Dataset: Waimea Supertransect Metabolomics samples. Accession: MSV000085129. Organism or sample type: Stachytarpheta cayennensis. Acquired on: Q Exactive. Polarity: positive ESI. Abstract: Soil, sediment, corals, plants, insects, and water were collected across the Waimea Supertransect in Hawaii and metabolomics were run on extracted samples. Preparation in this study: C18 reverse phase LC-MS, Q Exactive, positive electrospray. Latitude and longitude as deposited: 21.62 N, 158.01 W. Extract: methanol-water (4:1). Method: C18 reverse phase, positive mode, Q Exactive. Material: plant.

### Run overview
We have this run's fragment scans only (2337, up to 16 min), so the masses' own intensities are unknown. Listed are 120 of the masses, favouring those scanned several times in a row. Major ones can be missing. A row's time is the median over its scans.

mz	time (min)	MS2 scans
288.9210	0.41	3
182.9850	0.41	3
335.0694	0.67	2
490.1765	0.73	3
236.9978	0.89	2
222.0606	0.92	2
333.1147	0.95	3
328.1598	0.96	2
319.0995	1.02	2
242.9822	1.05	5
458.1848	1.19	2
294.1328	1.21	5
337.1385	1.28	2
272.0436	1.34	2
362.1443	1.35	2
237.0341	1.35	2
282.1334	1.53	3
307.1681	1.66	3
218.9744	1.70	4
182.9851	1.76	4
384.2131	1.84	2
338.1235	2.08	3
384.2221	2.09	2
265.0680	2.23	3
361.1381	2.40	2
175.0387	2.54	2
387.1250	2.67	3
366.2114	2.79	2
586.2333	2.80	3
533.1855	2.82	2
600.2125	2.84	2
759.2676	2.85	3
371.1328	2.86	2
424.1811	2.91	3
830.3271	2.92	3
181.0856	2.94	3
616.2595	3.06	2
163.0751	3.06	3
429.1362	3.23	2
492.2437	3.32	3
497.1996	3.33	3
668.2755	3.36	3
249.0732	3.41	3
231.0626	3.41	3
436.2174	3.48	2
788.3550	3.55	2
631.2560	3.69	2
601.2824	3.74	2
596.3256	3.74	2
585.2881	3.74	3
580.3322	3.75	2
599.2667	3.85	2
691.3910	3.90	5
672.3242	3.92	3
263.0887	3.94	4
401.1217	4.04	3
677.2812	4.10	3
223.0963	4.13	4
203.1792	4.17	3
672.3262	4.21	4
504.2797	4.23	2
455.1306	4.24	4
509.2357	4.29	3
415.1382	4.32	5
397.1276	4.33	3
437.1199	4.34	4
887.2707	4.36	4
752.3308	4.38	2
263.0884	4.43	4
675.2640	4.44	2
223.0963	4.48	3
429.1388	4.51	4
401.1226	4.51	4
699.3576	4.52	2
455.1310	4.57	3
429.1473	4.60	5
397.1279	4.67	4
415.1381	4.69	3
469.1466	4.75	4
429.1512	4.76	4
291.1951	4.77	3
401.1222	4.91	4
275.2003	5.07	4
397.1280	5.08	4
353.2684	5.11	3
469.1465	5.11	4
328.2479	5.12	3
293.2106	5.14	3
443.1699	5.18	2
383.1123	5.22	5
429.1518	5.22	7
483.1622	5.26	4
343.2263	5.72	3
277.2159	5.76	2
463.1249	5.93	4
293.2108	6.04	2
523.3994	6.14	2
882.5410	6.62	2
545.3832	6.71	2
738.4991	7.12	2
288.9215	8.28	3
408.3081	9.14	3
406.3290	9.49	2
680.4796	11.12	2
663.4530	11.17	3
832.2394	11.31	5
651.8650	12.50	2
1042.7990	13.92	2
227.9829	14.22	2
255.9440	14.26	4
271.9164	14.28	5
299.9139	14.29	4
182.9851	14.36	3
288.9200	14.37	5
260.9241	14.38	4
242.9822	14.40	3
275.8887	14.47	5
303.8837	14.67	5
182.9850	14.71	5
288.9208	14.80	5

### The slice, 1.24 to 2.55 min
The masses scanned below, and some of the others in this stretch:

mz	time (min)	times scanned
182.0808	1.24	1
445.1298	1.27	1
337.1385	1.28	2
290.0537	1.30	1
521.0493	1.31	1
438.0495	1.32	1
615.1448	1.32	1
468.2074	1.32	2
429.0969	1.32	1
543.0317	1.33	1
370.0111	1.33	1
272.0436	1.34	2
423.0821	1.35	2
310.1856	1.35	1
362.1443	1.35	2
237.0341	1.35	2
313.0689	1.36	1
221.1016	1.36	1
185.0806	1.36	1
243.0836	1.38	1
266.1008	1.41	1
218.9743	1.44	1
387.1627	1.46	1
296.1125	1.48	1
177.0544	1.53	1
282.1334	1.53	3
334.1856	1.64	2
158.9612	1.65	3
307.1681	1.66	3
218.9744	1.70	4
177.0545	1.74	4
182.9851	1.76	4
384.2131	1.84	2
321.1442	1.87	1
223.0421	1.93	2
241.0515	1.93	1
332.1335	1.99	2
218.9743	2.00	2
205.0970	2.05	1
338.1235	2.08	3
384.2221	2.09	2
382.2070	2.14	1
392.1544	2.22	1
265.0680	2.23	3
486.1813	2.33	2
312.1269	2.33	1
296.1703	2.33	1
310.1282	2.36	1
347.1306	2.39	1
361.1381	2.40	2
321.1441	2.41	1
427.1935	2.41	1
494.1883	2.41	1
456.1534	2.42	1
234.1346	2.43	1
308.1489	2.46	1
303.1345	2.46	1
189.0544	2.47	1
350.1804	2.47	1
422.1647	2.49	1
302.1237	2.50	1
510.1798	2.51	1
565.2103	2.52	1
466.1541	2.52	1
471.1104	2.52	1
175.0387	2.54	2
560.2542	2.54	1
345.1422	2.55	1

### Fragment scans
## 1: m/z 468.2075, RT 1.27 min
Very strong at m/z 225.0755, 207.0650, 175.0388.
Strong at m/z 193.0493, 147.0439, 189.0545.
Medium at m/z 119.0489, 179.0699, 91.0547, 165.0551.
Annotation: Likely formula C19H30O12 ([M+NH4]+, ion C19H34NO12+). Confidence 0.87. Likely class: Prenol lipids.
Peak formulas, by exact mass:
  91.0547: C7H7+
  119.0489: C8H7O+
  147.0439: C9H7O2+
  165.0551: C9H9O3+
  175.0388: C10H7O3+
  179.0699: C10H11O3+
  189.0545: C11H9O3+
  193.0493: C10H9O4+
  207.0650: C11H11O4+
  225.0755: C11H13O5+

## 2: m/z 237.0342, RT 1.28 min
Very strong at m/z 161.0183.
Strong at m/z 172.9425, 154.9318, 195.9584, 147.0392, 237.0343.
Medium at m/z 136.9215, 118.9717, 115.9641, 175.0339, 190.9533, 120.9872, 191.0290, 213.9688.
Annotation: Reads as inorganic or metal-containing ion. Confidence 0.80.

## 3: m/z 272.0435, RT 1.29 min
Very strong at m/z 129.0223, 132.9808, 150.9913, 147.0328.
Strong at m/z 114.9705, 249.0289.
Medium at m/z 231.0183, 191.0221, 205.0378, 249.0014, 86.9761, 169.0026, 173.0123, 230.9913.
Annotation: Likely calcium adduct ion: CaC9H14NO6+. Confidence 0.72.

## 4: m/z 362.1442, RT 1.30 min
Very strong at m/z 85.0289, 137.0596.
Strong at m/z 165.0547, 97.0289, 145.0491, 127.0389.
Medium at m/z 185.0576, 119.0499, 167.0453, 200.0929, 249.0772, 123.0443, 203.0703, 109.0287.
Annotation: Likely formula C15H20O9 ([M+NH4]+, ion C15H24NO9+). Confidence 0.98.
Peak formulas, by exact mass:
  85.0289: C4H5O2+
  97.0289: C5H5O2+
  109.0287: C6H5O2+
  119.0499: C8H7O+
  123.0443: C7H7O2+
  127.0389: C6H7O3+
  137.0596: C8H9O2+
  145.0491: C6H9O4+
  165.0547: C9H9O3+ (C6H15NO6 lost)
  200.0929: C9H14NO4+ (C6H10O5 lost)
  203.0703: C12H11O3+

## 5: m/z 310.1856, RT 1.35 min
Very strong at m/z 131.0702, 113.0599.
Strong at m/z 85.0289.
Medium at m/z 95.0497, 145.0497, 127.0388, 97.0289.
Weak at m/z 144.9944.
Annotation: Level 4: C13H24O7 | [M+NH4]+.
Peak formulas, by exact mass:
  85.0289: C4H5O2+
  95.0497: C6H7O+
  97.0289: C5H5O2+
  113.0599: C6H9O2+
  127.0388: C6H7O3+
  131.0702: C6H11O3+ (C7H17NO4 lost)
  145.0497: C6H9O4+

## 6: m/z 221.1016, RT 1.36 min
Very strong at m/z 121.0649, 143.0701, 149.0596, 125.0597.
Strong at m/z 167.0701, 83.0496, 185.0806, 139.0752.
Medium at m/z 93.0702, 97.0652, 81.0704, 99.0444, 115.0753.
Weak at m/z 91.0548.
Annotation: Likely formula C9H16O6 ([M+H]+, ion C9H17O6+). Confidence 0.99.
Structure candidates for C9H16O6 [M+H]+, most likely first:
  3,7-dihydroxynonanedioic acid, O=C(O)CC(O)CCCC(O)CC(=O)O 19%
  3,5-dihydroxynonanedioic acid, O=C(O)CCCC(O)CC(O)CC(=O)O 17%
  something else 64%
Peak formulas, by exact mass:
  81.0704: C6H9+ (C3H8O6 lost)
  83.0496: C5H7O+ (C4H10O5 lost)
  91.0548: C7H7+
  93.0702: C7H9+
  97.0652: C6H9O+ (C3H8O5 lost)
  99.0444: C5H7O2+ (C4H10O4 lost)
  115.0753: C6H11O2+ (C3H6O4 lost)
  121.0649: C8H9O+
  125.0597: C7H9O2+
  139.0752: C8H11O2+
  143.0701: C7H11O3+ (C2H6O3 lost)
  149.0596: C9H9O2+
  167.0701: C9H11O3+ (3 H2O lost)
  185.0806: C9H13O4+ (2 H2O lost)

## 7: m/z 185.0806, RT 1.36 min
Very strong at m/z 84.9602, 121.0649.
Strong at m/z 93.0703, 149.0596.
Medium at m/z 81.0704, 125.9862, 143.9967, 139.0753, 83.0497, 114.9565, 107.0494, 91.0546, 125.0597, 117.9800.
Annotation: Appears at about the same time as scan 6, and together they fit one molecule, C9H16O6, as [M+H]+ there and [M+H-2H2O]+ here. So this ion is probably C9H13O4+.
Peak formulas, by exact mass:
  81.0704: C6H9+ (C3H4O4 lost)
  83.0497: C5H7O+ (C4H6O3 lost)
  91.0546: C7H7+ (C2H6O4 lost)
  93.0703: C7H9+ (C2H4O4 lost)
  107.0494: C7H7O+ (C2H6O3 lost)
  121.0649: C8H9O+ (CH2O2 + H2O lost)
  125.0597: C7H9O2+ (C2H4O2 lost)
  139.0753: C8H11O2+ (CH2O2 lost)
  149.0596: C9H9O2+ (2 H2O lost)

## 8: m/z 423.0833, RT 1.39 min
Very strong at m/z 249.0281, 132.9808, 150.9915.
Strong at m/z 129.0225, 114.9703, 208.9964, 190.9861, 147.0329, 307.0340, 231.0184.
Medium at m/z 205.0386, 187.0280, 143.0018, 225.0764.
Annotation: Likely calcium adduct ion: CaC14H23O12+. Confidence 0.91.

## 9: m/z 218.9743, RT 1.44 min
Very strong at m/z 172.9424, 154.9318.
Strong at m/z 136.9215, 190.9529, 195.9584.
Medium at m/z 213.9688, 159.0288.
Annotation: Reads as inorganic or metal-containing ion. Confidence 0.80.

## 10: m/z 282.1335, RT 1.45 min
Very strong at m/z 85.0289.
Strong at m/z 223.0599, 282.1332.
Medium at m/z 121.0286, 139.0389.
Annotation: The ion is C14H20NO5+. Confidence 0.94. Likely class: Benzene and substituted derivatives.
Peak formulas, by exact mass:
  85.0289: C4H5O2+ (C10H15NO3 lost)
  121.0286: C7H5O2+ (C7H15NO3 lost)
  139.0389: C7H7O3+ (C7H13NO2 lost)
  223.0599: C11H11O5+ (C3H9N lost)
  282.1332: C14H20NO5+ (precursor)

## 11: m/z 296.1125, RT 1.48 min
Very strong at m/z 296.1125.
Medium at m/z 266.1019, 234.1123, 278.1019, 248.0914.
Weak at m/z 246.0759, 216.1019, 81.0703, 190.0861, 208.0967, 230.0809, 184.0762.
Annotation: Likely formula C14H17NO6 ([M+H]+, ion C14H18NO6+). Confidence 0.72.
Peak formulas, by exact mass:
  81.0703: C6H9+
  184.0762: C12H10NO+
  190.0861: C11H12NO2+ (C3H6O4 lost)
  208.0967: C11H14NO3+ (C3H4O3 lost)
  216.1019: C13H14NO2+ (CH4O4 lost)
  230.0809: C13H12NO3+
  234.1123: C13H16NO3+ (CH2O3 lost)
  246.0759: C13H12NO4+
  248.0914: C13H14NO4+ (CH4O2 lost)
  266.1019: C13H16NO5+ (CH2O lost)
  278.1019: C14H16NO5+ (H2O lost)
  296.1125: C14H18NO6+ (precursor)

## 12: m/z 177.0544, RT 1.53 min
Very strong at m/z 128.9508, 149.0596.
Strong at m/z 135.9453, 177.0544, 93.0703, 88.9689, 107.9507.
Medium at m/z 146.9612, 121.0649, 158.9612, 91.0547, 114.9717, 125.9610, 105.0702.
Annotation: Ion formula probably C10H9O3+. Some main peaks are unassigned, so the spectrum may be mixed.

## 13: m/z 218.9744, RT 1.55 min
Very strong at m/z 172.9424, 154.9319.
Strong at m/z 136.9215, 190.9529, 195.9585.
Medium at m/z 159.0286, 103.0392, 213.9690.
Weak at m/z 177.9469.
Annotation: Reads as inorganic or metal-containing ion. Confidence 0.80.

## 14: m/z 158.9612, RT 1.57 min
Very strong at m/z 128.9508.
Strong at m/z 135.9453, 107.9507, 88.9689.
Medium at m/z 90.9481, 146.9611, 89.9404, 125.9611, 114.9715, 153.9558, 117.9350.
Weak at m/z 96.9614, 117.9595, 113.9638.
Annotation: Reads as inorganic or metal-containing ion. Confidence 0.80.

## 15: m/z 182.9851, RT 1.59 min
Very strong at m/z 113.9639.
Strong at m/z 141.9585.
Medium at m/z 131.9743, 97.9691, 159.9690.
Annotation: Reads as inorganic or metal-containing ion. Confidence 0.80.

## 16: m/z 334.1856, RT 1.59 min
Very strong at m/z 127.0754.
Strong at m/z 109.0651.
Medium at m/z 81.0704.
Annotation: Ion formula probably C15H28NO7+. Confidence 0.85.
Peak formulas, by exact mass:
  81.0704: C6H9+
  109.0651: C7H9O+
  127.0754: C7H11O2+

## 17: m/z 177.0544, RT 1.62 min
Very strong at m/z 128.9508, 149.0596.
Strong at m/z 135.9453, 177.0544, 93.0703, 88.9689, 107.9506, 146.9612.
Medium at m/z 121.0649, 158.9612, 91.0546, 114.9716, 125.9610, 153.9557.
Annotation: Ion formula probably C10H9O3+. Some main peaks are unassigned, so the spectrum may be mixed.

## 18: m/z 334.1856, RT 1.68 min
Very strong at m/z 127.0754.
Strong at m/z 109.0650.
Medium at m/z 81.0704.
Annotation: Ion formula probably C15H28NO7+. Confidence 0.85.
Peak formulas, by exact mass:
  81.0704: C6H9+
  109.0650: C7H9O+
  127.0754: C7H11O2+

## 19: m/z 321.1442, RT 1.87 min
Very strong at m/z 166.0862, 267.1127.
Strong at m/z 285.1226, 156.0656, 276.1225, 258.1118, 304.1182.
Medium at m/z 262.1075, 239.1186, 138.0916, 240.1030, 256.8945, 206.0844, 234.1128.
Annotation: The ion is C16H21N2O5+. Confidence 0.95.
Peak formulas, by exact mass:
  138.0916: C8H12NO+ (C8H9NO4 lost)
  156.0656: C7H10NO3+ (C9H11NO2 lost)
  166.0862: C9H12NO2+ (C7H9NO3 lost)
  206.0844: C14H10N2+•
  234.1128: C13H16NO3+ (C3H5NO2 lost)
  239.1186: C15H15N2O+
  240.1030: C15H14NO2+
  258.1118: C15H16NO3+ (CH5NO2 lost)
  262.1075: C14H16NO4+ (C2H5NO lost)
  267.1127: C16H15N2O2+ (3 H2O lost)
  276.1225: C15H18NO4+ (CH3NO lost)
  285.1226: C16H17N2O3+ (2 H2O lost)
  304.1182: C16H18NO5+ (NH3 lost)

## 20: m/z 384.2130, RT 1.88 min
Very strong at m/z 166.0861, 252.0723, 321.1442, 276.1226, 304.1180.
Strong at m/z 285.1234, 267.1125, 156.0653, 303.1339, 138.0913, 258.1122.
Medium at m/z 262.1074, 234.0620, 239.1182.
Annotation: Small ions: 156.0653 C7H10NO3+, 138.0913 C8H12NO+. No confident formula. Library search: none.

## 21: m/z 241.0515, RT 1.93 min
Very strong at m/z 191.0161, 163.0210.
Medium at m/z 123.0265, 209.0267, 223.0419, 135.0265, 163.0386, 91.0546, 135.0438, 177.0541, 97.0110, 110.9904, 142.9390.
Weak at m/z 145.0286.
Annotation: Neutral losses: H2O to 223.0419, CH4O to 209.0267. Small ions: 91.0546 C7H7+. No confident formula. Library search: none.

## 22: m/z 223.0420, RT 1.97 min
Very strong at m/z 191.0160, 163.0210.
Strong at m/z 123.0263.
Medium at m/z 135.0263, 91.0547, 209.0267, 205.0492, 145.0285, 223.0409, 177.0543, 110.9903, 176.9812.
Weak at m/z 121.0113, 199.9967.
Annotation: The ion is C11H11O3S+. Confidence 1.00.
Peak formulas, by exact mass:
  91.0547: C7H7+ (C4H4O3S lost)
  110.9903: C5H3OS+ (C6H8O2 lost)
  121.0113: C7H5S+ (C4H6O3 lost)
  123.0263: C7H7S+ (C4H4O3 lost)
  135.0263: C8H7S+ (C3H4O3 lost)
  145.0285: C9H5O2+ (C2H6OS lost)
  163.0210: C9H7OS+ (C2H4O2 lost)
  177.0543: C10H9O3+ (CH2S lost)
  191.0160: C10H7O2S+ (CH4O lost)
  209.0267: C10H9O3S+ (CH2 lost)
  223.0409: C11H11O3S+ (precursor)

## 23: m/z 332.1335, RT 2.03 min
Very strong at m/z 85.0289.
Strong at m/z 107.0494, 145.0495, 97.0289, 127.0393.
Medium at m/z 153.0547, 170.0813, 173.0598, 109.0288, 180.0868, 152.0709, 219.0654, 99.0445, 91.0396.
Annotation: Likely formula C14H18O8 ([M+NH4]+, ion C14H22NO8+). Confidence 0.98. Likely class: Organooxygen compounds.
Structure candidates for C14H18O8 [M+NH4]+, most likely first:
  O=C(O)Cc1ccc(OC2OC(CO)C(O)C(O)C2O)cc1 14%
  2-Hydroxyphenylacetic acid O-b-glucoside, O=C(O)Cc1ccccc1OC1OC(CO)C(O)C(O)C1O 3%
  something else 83%
Peak formulas, by exact mass:
  85.0289: C4H5O2+
  91.0396: C3H7O3+
  97.0289: C5H5O2+
  99.0445: C5H7O2+
  107.0494: C7H7O+
  109.0288: C6H5O2+
  127.0393: C6H7O3+
  145.0495: C6H9O4+ (C8H13NO4 lost)
  152.0709: C8H10NO2+ (C6H12O6 lost)
  153.0547: C8H9O3+ (C6H13NO5 lost)
  170.0813: C8H12NO3+ (C6H10O5 lost)
  173.0598: C11H9O2+
  180.0868: C6H14NO5+ (C8H8O3 lost)
  219.0654: C12H11O4+

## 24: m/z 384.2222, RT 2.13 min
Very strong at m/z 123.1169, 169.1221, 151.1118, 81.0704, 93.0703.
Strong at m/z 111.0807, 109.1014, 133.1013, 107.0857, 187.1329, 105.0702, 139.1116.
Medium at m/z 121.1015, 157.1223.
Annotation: Likely formula C16H30O9 ([M+NH4]+, ion C16H34NO9+). Confidence 0.99.
Peak formulas, by exact mass:
  81.0704: C6H9+
  93.0703: C7H9+
  105.0702: C8H9+
  107.0857: C8H11+
  109.1014: C8H13+
  111.0807: C7H11O+
  121.1015: C9H13+
  123.1169: C9H15+
  133.1013: C10H13+
  139.1116: C9H15O+
  151.1118: C10H15O+
  157.1223: C9H17O2+
  169.1221: C10H17O2+
  187.1329: C10H19O3+ (C6H15NO6 lost)

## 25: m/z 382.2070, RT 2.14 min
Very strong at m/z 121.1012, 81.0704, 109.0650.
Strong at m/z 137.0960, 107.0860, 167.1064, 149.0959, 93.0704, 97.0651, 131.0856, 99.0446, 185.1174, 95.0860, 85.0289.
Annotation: Likely formula C16H28O9 ([M+NH4]+, ion C16H32NO9+). Confidence 0.99.
Peak formulas, by exact mass:
  81.0704: C6H9+
  85.0289: C4H5O2+
  93.0704: C7H9+
  95.0860: C7H11+
  97.0651: C6H9O+
  99.0446: C5H7O2+
  107.0860: C8H11+
  109.0650: C7H9O+
  121.1012: C9H13+
  131.0856: C10H11+
  137.0960: C9H13O+
  149.0959: C10H13O+
  167.1064: C10H15O2+
  185.1174: C10H17O3+ (C6H15NO6 lost)

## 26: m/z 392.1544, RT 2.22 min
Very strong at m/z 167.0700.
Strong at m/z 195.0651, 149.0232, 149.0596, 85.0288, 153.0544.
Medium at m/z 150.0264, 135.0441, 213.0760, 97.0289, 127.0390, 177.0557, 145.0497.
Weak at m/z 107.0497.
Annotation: Likely formula C16H22O10 ([M+NH4]+, ion C16H26NO10+). Confidence 1.00.
Peak formulas, by exact mass:
  85.0288: C4H5O2+
  97.0289: C5H5O2+
  107.0497: C7H7O+
  127.0390: C6H7O3+
  135.0441: C8H7O2+
  145.0497: C6H9O4+
  149.0232: C8H5O3+
  149.0596: C9H9O2+
  153.0544: C8H9O3+
  167.0700: C9H11O3+
  177.0557: C10H9O3+
  195.0651: C10H11O4+ (C6H15NO6 lost)
  213.0760: C10H13O5+ (C6H13NO5 lost)

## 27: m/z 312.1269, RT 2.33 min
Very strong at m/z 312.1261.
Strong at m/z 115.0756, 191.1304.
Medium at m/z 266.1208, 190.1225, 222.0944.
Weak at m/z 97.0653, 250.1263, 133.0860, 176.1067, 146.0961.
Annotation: Neutral losses: CH2O2 to 266.1208. Formula candidates: C15H22NO4S+ 0.59. The first would be C15H21NO4S as [M+H]+. Assuming C15H22NO4S+: assigned product ions: 266.1208 C14H20NO2S+, 250.1263 C14H20NOS+, 222.0944 C12H16NOS+, 190.1225 C12H16NO+, 176.1067 C11H14NO+, 146.0961 C10H12N+, 115.0756 C6H11O2+, 97.0653 C6H9O+. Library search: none.

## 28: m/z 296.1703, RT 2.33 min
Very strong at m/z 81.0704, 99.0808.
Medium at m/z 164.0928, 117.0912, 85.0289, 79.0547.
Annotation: Likely formula C12H22O7 ([M+NH4]+, ion C12H26NO7+). Confidence 0.99.
Peak formulas, by exact mass:
  79.0547: C6H7+
  81.0704: C6H9+
  85.0289: C4H5O2+
  99.0808: C6H11O+ (C6H15NO6 lost)
  117.0912: C6H13O2+ (C6H13NO5 lost)
  164.0928: C6H14NO4+ (C6H12O3 lost)

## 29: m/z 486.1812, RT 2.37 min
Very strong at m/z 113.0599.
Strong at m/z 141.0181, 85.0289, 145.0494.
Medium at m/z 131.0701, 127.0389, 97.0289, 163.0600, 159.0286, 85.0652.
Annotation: Likely formula C18H28O14 ([M+NH4]+, ion C18H32NO14+). Confidence 1.00.
Peak formulas, by exact mass:
  85.0289: C4H5O2+
  85.0652: C5H9O+
  97.0289: C5H5O2+
  113.0599: C6H9O2+
  127.0389: C6H7O3+
  131.0701: C6H11O3+
  141.0181: C6H5O4+
  145.0494: C6H9O4+
  159.0286: C6H7O5+
  163.0600: C6H11O5+

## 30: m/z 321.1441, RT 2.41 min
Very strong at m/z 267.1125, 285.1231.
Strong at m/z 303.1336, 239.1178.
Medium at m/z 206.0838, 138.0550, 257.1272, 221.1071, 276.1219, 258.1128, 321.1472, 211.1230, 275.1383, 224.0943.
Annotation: Tentatively Cc1ncc(CO)c(Cc2nc(C)c(O)c(CO)c2CO)c1O or a related isomer (C16H20N2O5, [M+H]+). Confidence 0.51. Likely class: Pyridines and derivatives.
Structure candidates for C16H20N2O5 [M+H]+, most likely first:
  Cc1ncc(CO)c(Cc2nc(C)c(O)c(CO)c2CO)c1O 32%
  Cc1ncc(CO)c(CO)c1Oc1c(C)ncc(CO)c1CO 5%
  Cc1ncc(Cc2nc(C)c(O)c(CO)c2CO)c(CO)c1O 4%
  something else 59%
Peak formulas, by exact mass:
  138.0550: C7H8NO2+ (C9H13NO3 lost)
  206.0838: C14H10N2+•
  211.1230: C14H15N2+ (C2H6O5 lost)
  221.1071: C15H13N2+
  239.1178: C15H15N2O+
  258.1128: C15H16NO3+ (CH5NO2 lost)
  267.1125: C16H15N2O2+ (3 H2O lost)
  275.1383: C15H19N2O3+ (CH2O2 lost)
  285.1231: C16H17N2O3+ (2 H2O lost)
  303.1336: C16H19N2O4+ (H2O lost)
  321.1472: C16H21N2O5+ (precursor)

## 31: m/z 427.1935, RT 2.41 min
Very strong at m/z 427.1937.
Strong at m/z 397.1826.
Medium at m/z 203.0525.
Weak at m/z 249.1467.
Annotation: Ion formula probably C19H32NaO9+. Confidence 0.71.
Peak formulas, by exact mass:
  203.0525: C6H12NaO6+
  249.1467: C13H22NaO3+ (C6H10O6 lost)
  397.1826: C18H30NaO8+ (CH2O lost)
  427.1937: C19H32NaO9+ (precursor)

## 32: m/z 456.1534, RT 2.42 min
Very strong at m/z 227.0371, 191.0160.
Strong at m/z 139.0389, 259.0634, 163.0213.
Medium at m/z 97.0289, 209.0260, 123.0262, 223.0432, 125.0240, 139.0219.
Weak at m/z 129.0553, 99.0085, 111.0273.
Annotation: Small ions: 139.0389 C7H7O3+, 97.0289 C5H5O2+. No confident formula. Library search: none.

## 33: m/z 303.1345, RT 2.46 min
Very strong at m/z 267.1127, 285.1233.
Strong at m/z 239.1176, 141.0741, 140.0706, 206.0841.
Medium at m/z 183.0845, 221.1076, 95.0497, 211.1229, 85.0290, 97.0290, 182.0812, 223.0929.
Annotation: Elutes with scan 30, and together they fit one molecule, C16H20N2O5, as [M+H]+ there and [M+H-H2O]+ here. Going by this scan only: Neutral losses: H2O to 285.1233. Formula candidates: C16H19N2O4+ 0.72. The first would be C16H18N2O4 as [M+H]+. Assuming C16H19N2O4+: assigned product ions: 285.1233 C16H17N2O3+, 267.1127 C16H15N2O2+, 239.1176 C15H15N2O+, 221.1076 C15H13N2+, 211.1229 C14H15N2+, 182.0812 C9H12NO3+, 140.0706 C7H10NO2+, 97.0290 C5H5O2+, 95.0497 C6H7O+, 85.0290 C4H5O2+. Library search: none.

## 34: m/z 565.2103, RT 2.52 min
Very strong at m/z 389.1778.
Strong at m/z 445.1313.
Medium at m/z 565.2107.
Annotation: Likely formula C22H38O15 ([M+Na]+, ion C22H38NaO15+). Another ion of the same compound would help confirm this. Confidence 0.90.
Peak formulas, by exact mass:
  389.1778: C16H30NaO9+ (C6H8O6 lost)
  445.1313: C17H26NaO12+ (C5H12O3 lost)
  565.2107: C22H38NaO15+ (precursor)

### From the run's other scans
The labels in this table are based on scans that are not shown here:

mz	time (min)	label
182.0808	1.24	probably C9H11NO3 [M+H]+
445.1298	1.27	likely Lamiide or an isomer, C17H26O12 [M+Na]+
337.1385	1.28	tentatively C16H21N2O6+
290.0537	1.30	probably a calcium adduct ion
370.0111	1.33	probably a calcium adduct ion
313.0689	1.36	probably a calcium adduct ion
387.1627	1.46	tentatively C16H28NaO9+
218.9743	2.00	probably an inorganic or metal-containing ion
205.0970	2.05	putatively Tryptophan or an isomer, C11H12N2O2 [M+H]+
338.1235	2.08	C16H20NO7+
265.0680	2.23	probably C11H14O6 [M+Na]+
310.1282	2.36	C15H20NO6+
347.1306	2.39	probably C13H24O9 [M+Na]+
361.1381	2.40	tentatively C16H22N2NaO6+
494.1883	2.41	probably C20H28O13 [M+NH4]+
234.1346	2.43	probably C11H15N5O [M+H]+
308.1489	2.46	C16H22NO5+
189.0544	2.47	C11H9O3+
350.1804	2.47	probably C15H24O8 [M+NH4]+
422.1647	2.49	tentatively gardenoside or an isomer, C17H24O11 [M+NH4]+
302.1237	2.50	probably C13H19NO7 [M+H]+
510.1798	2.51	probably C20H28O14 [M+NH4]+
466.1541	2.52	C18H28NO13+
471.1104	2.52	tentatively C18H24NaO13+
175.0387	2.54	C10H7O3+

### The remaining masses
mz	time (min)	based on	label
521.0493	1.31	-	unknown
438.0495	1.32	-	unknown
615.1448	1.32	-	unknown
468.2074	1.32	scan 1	probably C19H30O12 [M+NH4]+
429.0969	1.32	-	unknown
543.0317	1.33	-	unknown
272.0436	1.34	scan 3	probably a calcium adduct ion
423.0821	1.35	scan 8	probably a calcium adduct ion
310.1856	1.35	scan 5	probably C13H24O7 [M+NH4]+
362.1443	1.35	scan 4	probably C15H20O9 [M+NH4]+
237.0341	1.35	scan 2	probably an inorganic or metal-containing ion
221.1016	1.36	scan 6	probably C9H16O6 [M+H]+
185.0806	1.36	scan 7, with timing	probably [M+H-2H2O]+ of the molecule that gives 221.1016 (C9H16O6)
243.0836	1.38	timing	probably [M+Na]+ of the molecule that gives 221.1016 (C9H16O6)
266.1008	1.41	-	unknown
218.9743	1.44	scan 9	probably an inorganic or metal-containing ion
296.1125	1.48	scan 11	probably C14H17NO6 [M+H]+
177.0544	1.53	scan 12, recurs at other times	tentatively C10H9O3+ (the spectrum may be mixed) (perhaps background, or a peak's tail)
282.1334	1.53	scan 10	C14H20NO5+
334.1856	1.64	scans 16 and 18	tentatively C15H28NO7+
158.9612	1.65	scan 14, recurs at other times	probably an inorganic or metal-containing ion (perhaps background, or a peak's tail)
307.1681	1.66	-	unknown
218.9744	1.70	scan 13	probably an inorganic or metal-containing ion
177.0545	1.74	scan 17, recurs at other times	tentatively C10H9O3+ (the spectrum may be mixed) (perhaps background, or a peak's tail)
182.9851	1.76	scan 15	probably an inorganic or metal-containing ion
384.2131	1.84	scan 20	unknown
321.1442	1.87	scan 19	C16H21N2O5+
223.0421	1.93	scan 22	C11H11O3S+
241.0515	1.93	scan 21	unknown
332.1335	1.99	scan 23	probably C14H18O8 [M+NH4]+
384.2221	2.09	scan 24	probably C16H30O9 [M+NH4]+
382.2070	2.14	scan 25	probably C16H28O9 [M+NH4]+
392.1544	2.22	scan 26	probably C16H22O10 [M+NH4]+
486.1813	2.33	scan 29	probably C18H28O14 [M+NH4]+
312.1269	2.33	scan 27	unknown
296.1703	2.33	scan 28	probably C12H22O7 [M+NH4]+
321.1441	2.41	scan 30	tentatively Cc1ncc(CO)c(Cc2nc(C)c(O)c(CO)c2CO)c1O or an isomer, C16H20N2O5 [M+H]+
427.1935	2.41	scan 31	tentatively C19H32NaO9+
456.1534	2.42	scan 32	unknown
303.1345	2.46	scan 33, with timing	probably [M+H-H2O]+ of the molecule that gives 321.1441 (tentatively Cc1ncc(CO)c(Cc2nc(C)c(O)c(CO)c2CO)c1O or an isomer)
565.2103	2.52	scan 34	probably C22H38O15 [M+Na]+
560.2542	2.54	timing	probably [M+NH4]+ of the molecule that gives 565.2103 (C22H38O15)
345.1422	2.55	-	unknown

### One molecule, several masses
- At 1.36 min, 3 masses probably come from one molecule, C9H16O6: 221.1016 [M+H]+, 243.0836 [M+Na]+ and 185.0806 [M+H-2H2O]+.
- At 2.41 min, 2 masses probably come from one molecule, tentatively Cc1ncc(CO)c(Cc2nc(C)c(O)c(CO)c2CO)c1O or an isomer (C16H20N2O5): 321.1441 [M+H]+ and 303.1345 [M+H-H2O]+.
- At 2.52 min, 2 masses probably come from one molecule, C22H38O15: 565.2103 [M+Na]+ and 560.2542 [M+NH4]+.